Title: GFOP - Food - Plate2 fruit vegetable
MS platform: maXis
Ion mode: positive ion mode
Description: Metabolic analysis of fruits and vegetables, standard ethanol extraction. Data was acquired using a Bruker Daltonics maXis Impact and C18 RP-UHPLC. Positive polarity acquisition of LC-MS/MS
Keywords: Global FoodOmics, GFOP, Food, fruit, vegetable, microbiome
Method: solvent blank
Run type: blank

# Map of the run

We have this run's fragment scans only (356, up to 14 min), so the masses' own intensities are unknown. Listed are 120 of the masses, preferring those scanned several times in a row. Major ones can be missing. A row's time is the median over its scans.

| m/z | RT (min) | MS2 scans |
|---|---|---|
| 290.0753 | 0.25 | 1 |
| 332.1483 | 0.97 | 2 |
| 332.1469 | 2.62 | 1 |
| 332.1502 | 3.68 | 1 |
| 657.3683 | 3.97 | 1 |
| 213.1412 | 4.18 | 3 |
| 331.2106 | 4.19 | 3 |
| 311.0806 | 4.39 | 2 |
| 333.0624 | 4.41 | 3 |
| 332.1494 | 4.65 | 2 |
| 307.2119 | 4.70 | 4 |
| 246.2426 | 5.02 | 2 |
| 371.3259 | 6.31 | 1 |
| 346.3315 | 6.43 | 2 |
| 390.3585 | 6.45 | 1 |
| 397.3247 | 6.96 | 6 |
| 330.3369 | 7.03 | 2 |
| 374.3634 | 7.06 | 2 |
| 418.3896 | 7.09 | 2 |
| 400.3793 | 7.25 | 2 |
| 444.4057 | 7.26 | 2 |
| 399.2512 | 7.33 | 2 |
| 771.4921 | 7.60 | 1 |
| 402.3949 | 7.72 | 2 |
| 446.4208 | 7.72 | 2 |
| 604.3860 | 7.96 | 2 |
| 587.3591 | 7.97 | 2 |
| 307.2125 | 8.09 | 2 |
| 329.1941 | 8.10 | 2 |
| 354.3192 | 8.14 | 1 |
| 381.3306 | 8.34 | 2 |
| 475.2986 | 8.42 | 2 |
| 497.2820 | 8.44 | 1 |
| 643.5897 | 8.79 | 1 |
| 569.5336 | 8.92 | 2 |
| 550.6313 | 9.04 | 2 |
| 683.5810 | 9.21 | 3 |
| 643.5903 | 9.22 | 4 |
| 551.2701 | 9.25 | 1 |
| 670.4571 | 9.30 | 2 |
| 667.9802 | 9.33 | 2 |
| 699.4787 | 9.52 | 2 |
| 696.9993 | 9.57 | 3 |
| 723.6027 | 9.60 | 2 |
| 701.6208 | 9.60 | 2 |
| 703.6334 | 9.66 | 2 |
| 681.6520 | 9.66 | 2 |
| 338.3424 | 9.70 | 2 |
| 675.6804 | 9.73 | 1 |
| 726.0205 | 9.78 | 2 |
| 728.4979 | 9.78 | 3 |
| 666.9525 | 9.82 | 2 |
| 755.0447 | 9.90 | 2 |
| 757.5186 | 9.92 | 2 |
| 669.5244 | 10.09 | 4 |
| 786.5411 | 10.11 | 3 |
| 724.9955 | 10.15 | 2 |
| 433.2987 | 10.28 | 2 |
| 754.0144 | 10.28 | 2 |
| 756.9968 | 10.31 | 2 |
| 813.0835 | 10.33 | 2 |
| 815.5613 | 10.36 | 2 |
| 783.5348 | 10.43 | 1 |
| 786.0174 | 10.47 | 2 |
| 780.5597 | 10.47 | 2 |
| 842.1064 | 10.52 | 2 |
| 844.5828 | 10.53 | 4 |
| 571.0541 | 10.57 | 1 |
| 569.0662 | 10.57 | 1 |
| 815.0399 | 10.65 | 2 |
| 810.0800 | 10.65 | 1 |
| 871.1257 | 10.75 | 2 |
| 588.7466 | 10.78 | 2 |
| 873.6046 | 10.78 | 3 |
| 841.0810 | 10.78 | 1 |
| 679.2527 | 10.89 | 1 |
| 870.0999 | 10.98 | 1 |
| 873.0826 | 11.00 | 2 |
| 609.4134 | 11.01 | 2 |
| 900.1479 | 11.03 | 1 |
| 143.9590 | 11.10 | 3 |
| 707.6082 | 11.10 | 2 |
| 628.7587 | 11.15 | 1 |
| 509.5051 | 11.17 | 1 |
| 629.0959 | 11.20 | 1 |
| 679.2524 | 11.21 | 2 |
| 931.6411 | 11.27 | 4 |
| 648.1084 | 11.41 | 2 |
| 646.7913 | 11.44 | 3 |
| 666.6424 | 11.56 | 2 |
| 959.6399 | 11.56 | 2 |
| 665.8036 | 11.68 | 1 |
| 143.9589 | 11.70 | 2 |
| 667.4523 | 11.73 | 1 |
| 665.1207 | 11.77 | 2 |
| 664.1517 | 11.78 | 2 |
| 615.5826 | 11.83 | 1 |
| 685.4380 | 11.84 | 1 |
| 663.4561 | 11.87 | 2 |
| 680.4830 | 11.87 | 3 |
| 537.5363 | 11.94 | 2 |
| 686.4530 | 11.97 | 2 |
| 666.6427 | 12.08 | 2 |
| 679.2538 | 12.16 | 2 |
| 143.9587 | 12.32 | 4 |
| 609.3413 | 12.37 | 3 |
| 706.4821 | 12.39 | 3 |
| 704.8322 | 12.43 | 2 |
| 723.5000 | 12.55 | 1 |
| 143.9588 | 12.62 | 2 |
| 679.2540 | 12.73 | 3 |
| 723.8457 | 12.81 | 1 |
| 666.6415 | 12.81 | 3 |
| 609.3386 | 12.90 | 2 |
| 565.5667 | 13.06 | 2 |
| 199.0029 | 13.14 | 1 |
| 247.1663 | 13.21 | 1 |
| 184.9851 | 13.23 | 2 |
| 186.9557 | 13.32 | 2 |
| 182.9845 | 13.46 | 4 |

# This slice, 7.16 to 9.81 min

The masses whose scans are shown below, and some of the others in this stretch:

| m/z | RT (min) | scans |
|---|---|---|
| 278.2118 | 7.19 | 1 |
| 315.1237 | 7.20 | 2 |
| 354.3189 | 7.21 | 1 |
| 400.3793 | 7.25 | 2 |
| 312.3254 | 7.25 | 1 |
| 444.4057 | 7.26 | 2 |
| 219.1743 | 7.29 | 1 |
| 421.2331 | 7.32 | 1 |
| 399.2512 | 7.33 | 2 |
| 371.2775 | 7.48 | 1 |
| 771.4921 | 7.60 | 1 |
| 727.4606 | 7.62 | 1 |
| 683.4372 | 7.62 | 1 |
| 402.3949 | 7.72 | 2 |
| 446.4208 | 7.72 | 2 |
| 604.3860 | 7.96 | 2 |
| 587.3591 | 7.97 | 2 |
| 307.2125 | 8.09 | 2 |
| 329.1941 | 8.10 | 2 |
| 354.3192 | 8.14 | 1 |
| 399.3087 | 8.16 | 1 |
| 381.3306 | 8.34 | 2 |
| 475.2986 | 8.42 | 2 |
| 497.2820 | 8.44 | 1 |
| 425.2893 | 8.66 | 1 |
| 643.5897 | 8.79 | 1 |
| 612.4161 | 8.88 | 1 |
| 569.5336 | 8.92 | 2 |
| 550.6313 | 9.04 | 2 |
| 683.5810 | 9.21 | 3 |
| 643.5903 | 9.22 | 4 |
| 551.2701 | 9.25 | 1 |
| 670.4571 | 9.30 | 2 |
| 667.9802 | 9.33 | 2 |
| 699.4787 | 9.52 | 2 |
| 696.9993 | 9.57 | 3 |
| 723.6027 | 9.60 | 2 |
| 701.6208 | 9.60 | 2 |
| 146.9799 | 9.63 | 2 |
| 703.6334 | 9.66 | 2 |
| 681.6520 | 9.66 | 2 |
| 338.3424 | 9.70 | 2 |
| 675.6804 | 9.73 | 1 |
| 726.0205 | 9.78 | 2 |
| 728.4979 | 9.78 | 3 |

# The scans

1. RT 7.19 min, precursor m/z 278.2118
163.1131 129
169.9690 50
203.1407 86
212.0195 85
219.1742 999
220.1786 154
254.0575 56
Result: Ranked ion formulas (unconfirmed): C17H28NO2+, score 0.13.

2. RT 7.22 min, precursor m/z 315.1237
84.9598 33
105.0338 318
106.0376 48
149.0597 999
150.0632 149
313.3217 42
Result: Peaks explained: 149.0597 C9H9O2+, 105.0338 C7H5O+. [M+H]+ of C18H18O5; probably Diethylene glycol dibenzoate, O=C(OCCOCCOC(=O)c1ccccc1)c1ccccc1 or a near isomer. (p = 0.89).
Chance of each structure for C18H18O5 [M+H]+: Diethylene glycol dibenzoate, O=C(OCCOCCOC(=O)c1ccccc1)c1ccccc1, p=42%; other, p=58%

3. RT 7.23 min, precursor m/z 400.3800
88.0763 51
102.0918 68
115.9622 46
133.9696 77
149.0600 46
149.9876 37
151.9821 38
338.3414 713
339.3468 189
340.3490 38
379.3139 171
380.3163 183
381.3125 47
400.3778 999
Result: Low-mass fragments fit 102.0918 C5H12NO+, 88.0763 C4H10NO+. Ranked ion formulas (unconfirmed): C24H50NO3+, score 0.72. Top candidate: [M+H]+ of C24H49NO3.

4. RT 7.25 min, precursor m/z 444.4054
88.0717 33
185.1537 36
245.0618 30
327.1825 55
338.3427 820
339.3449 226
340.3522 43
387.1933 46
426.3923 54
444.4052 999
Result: Ranked ion formulas (unconfirmed): C26H54NO4+, score 0.94. Top candidate: [M+H]+ of C26H53NO4.

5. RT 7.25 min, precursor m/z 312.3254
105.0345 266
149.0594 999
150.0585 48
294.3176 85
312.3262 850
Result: Tentative composition C20H42NO+. This ion alone may not settle the call.

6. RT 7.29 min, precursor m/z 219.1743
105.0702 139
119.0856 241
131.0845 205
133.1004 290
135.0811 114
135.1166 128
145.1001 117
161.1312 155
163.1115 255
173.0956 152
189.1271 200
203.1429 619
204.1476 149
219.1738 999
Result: Assigned product ions: 203.1429 C14H19O+, 133.1004 C10H13+. Composition C15H23O+; not identified further. (p = 1.00)

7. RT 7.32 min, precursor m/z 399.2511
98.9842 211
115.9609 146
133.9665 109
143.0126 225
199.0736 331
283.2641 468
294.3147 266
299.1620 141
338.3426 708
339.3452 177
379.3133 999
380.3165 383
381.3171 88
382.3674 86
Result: Composition C18H40O7P+; not identified further. This ion alone may not settle the call. Some main peaks are unassigned, so the spectrum may be mixed.

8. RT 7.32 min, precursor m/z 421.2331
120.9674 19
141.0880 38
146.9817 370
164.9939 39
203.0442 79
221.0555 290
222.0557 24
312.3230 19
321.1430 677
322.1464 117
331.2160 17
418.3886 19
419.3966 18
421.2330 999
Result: Likely formula C18H39O7P ([M+Na]+, ion C18H39NaO7P+). (p = 0.98). Class: Organic phosphoric acids and derivatives.
Chance of each structure for C18H39O7P [M+Na]+: Tri(butoxyethyl)phosphate, CCCCOCCOP(=O)(OCCOCCCC)OCCOCCCC, p=17%; other, p=83%

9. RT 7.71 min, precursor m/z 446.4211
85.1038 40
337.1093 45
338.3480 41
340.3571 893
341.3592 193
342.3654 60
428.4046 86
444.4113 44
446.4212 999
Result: Tentative composition C26H56NO4+. (p = 0.73)

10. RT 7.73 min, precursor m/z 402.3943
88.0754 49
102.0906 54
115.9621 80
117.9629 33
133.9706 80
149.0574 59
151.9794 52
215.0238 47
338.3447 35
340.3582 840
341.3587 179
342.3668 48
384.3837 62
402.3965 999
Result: [M+H]+ of C24H51NO3; a weak lead is 2-[2-(2-hydroxyethoxy)ethyl-octadecylamino]ethanol, CCCCCCCCCCCCCCCCCCN(CCO)CCOCCO or something close to it. (p = 0.67)

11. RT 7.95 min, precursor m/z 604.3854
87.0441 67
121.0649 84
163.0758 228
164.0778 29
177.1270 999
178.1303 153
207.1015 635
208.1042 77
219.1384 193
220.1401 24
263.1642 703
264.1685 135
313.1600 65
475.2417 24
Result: Peaks explained: 263.1642 C16H23O3+, 219.1384 C14H19O2+, 207.1015 C12H15O3+, 177.1270 C12H17O+, 163.0758 C10H11O2+, 121.0649 C8H9O+. Likely Cc1cc(CCC(=O)OCCOCCOCCOC(=O)CCc2cc(C)c(O)c(C(C)(C)C)c2)cc(C(C)(C)C)c1O (C34H50O8, [M+NH4]+). (p = 0.85).
Chance of each structure for C34H50O8 [M+NH4]+: Cc1cc(CCC(=O)OCCOCCOCCOC(=O)CCc2cc(C)c(O)c(C(C)(C)C)c2)cc(C(C)(C)C)c1O, p=85%; other, p=15%

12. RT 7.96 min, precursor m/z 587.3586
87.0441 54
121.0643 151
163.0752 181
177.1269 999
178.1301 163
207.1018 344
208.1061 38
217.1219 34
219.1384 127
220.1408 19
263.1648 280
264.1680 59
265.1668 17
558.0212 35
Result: Comes out with scan 11, and together they fit one molecule, C34H50O8, as [M+NH4]+ there and [M+H]+ here. Level 3: C34H50O8 | [M+H]+ | C(COCCOCCOC(=O)CCc1cc(C)c(O)c(C(C)(C)C)c1)OC(=O)CCc1cc(C)c(O)c(C(C)(C)C)c1 or isomer

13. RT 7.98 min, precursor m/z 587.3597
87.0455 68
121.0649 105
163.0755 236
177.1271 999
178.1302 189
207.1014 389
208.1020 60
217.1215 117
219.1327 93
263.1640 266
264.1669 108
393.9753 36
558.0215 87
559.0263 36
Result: Comes out with scan 11, and the two masses fit one molecule, C34H50O8, as [M+NH4]+ there and [M+H]+ here. Level 3: C34H50O8 | [M+H]+ | c1(C(C)(C)C)cc(CCC(=O)OCCOCCOCCOC(=O)CCc2cc(C)c(O)c(C(C)(C)C)c2)cc(C)c1O or isomer

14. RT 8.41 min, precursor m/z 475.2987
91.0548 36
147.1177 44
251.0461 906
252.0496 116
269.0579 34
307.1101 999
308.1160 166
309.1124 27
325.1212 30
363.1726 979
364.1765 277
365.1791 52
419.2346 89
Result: Likely formula C28H43O4P ([M+H]+, ion C28H44O4P+). (p = 0.90)

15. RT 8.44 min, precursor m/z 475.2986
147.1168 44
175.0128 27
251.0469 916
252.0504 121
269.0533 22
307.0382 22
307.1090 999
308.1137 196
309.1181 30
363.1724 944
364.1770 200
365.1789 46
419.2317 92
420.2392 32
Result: Likely formula C28H43O4P ([M+H]+, ion C28H44O4P+). (p = 0.90) Class: Organic phosphoric acids and derivatives.

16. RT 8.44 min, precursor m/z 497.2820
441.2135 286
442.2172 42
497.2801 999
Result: Comes out with scan 14, and the two masses fit one molecule, C28H43O4P, as [M+H]+ there and [M+Na]+ here. So this ion is probably C28H43NaO4P+.

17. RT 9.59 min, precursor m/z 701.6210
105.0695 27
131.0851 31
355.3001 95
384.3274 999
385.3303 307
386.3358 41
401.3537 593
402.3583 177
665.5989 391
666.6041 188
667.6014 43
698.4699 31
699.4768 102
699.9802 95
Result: Losses from the precursor: 2 H2O to 665.5989. Assigned ions: 401.3537 C26H45N2O+, 384.3274 C26H42NO+. Tentative composition C44H81N2O4+. (p = 0.67). Class: Fatty Acyls.
Chance of each structure for C44H80N2O4 [M+H]+: CCCCCCC(O)CCCCCCCCCCC(=O)NCc1cccc(CNC(=O)CCCCCCCCCCC(O)CCCCCC)c1, p=28%; CCCCCCC(O)CCCCCCCCCCC(=O)NCc1ccc(CNC(=O)CCCCCCCCCCC(O)CCCCCC)cc1, p=17%; CCCCCCCC(O)CCCCCCCCCC(=O)NCc1cccc(CNC(=O)CCCCCCCCCC(O)CCCCCCC)c1, p=3%; other, p=52%

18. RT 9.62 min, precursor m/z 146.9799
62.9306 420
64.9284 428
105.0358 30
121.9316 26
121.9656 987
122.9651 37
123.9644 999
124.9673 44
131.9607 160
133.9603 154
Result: Likely inorganic or metal-containing ion. (p = 0.80)

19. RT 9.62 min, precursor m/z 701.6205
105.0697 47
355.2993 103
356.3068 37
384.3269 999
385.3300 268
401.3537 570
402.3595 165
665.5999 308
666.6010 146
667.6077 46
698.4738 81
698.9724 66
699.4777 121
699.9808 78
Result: Losses from the precursor: 2 H2O to 665.5999. Tentative composition C44H81N2O4+. (p = 0.67). Class: Fatty Acyls.
Chance of each structure for C44H80N2O4 [M+H]+: CCCCCCC(O)CCCCCCCCCCC(=O)NCc1cccc(CNC(=O)CCCCCCCCCCC(O)CCCCCC)c1, p=28%; CCCCCCC(O)CCCCCCCCCCC(=O)NCc1ccc(CNC(=O)CCCCCCCCCCC(O)CCCCCC)cc1, p=17%; CCCCCCCC(O)CCCCCCCCCC(=O)NCc1cccc(CNC(=O)CCCCCCCCCC(O)CCCCCCC)c1, p=3%; other, p=52%

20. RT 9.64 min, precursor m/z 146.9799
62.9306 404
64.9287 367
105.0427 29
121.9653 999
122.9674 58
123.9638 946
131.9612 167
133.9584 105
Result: Likely inorganic or metal-containing ion. (p = 0.80)

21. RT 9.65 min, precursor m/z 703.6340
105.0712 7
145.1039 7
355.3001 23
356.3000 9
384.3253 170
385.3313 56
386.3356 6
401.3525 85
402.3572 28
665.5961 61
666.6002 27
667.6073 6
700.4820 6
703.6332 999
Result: Likely formula C42H84N2O4 ([M+Na]+, ion C42H84N2NaO4+). (p = 0.93) Class: Fatty Acyls. This ion alone may not settle the call.

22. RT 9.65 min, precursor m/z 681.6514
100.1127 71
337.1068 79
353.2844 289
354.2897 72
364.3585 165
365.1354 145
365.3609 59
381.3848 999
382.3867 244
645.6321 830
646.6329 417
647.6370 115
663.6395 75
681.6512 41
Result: Comes out with scan 21, and together they fit one molecule, C42H84N2O4, as [M+Na]+ there and [M+H]+ here. That would make the ion C42H85N2O4+.
Chance of each structure for C42H84N2O4 [M+H]+: CCCCCCC(O)CCCCCCCCCCC(=O)NCCCCCCNC(=O)CCCCCCCCCCC(O)CCCCCC, p=51%; CCCCCCCCC(O)CCCCCCCCC(=O)NCCCCCCNC(=O)CCCCCCCCC(O)CCCCCCCC, p=4%; other, p=45%

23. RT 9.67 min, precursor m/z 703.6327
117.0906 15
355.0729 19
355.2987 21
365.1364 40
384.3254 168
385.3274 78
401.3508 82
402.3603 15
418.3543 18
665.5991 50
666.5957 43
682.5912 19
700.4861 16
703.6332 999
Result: Likely formula C42H84N2O4 ([M+Na]+, ion C42H84N2NaO4+). (p = 0.93) Class: Fatty Acyls. This ion alone may not settle the call.

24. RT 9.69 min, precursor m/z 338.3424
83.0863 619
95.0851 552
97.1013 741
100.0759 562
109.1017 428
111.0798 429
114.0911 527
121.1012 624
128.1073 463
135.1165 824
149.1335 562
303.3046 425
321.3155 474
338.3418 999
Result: Peaks explained: 135.1165 C10H15+, 121.1012 C9H13+, 97.1013 C7H13+. Composition C22H44NO+; not identified further. (p = 1.00) Class: Fatty Acyls.

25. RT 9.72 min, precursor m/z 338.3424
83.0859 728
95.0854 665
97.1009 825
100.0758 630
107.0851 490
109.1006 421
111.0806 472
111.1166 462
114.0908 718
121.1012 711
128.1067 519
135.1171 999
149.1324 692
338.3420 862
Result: Composition C22H44NO+; not identified further. (p = 1.00) Class: Fatty Acyls.

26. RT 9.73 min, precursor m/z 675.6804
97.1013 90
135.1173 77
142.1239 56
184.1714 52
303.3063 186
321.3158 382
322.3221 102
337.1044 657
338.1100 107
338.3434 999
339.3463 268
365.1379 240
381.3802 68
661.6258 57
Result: Composition C44H87N2O2+; not identified further. (p = 0.99) Class: Fatty Acyls.

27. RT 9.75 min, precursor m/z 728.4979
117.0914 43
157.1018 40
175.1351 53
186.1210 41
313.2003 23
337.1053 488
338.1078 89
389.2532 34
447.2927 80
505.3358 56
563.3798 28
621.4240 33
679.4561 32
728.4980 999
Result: Low-mass fragments fit 157.1018 C12H13+, 117.0914 C6H13O2+.

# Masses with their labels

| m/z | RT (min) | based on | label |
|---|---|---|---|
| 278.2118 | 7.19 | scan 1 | unassigned |
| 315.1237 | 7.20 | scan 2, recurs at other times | likely Diethylene glycol dibenzoate or an isomer, C18H18O5 [M+H]+, usually a lab contaminant (perhaps background, or a peak's tail) |
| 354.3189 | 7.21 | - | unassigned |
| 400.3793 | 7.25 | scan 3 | unassigned |
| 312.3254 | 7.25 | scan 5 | tentatively C20H42NO+ |
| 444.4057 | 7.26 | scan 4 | unassigned |
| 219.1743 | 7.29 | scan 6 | C15H23O+ |
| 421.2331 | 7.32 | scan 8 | probably C18H39O7P [M+Na]+ |
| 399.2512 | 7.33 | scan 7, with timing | probably [M+H]+ of the molecule that gives 421.2331 (C18H39O7P) |
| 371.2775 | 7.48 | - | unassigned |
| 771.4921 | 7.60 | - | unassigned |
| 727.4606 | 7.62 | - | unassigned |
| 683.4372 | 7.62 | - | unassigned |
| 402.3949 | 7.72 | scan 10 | tentatively 2-[2-(2-hydroxyethoxy)ethyl-octadecylamino]ethanol or an isomer, C24H51NO3 [M+H]+, usually a lab contaminant |
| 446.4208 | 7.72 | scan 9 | tentatively C26H56NO4+ |
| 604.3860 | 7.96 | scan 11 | likely Cc1cc(CCC(=O)OCCOCCOCCOC(=O)CCc2cc(C)c(O)c(C(C)(C)C)c2)cc(C(C)(C)C)c1O, C34H50O8 [M+NH4]+, usually a lab contaminant |
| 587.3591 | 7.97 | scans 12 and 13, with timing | probably [M+H]+ of the molecule that gives 604.3860 (C34H50O8), usually a lab contaminant |
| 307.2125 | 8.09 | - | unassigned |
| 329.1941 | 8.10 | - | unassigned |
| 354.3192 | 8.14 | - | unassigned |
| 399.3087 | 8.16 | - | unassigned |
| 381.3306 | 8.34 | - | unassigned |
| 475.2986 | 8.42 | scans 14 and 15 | probably C28H43O4P [M+H]+ |
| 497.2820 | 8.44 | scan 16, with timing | probably [M+Na]+ of the molecule that gives 475.2986 (C28H43O4P) |
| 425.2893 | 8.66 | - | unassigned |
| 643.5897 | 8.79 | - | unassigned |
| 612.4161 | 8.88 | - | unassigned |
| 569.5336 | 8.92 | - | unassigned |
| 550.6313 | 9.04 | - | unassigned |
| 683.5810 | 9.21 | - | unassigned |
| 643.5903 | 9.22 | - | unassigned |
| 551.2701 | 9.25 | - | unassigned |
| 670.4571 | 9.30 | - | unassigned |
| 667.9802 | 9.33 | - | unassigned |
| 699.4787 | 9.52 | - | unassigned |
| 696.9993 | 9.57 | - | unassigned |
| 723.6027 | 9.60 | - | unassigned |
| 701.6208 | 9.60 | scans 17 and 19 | tentatively C44H81N2O4+ |
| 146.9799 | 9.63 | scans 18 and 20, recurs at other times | probably an inorganic or metal-containing ion (perhaps background, or a peak's tail) |
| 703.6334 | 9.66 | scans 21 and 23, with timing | probably [M+Na]+ of the molecule that gives 681.6520 (C42H84N2O4) |
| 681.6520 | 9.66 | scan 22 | probably C42H84N2O4 [M+H]+ |
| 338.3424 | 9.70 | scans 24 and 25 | C22H44NO+ |
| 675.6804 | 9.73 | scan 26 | C44H87N2O2+ |
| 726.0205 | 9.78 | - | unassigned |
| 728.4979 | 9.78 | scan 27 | unassigned |

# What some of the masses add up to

- At 7.32 min, 2 masses probably come from one molecule, C18H39O7P: 421.2331 [M+Na]+ and 399.2512 [M+H]+.
- At 7.96 min, 2 masses probably come from one molecule, likely Cc1cc(CCC(=O)OCCOCCOCCOC(=O)CCc2cc(C)c(O)c(C(C)(C)C)c2)cc(C(C)(C)C)c1O (C34H50O8), usually a lab contaminant: 604.3860 [M+NH4]+ and 587.3591 [M+H]+.
- At 8.42 min, 2 masses probably come from one molecule, C28H43O4P: 475.2986 [M+H]+ and 497.2820 [M+Na]+.
- At 9.66 min, 2 masses probably come from one molecule, C42H84N2O4: 681.6520 [M+H]+ and 703.6334 [M+Na]+.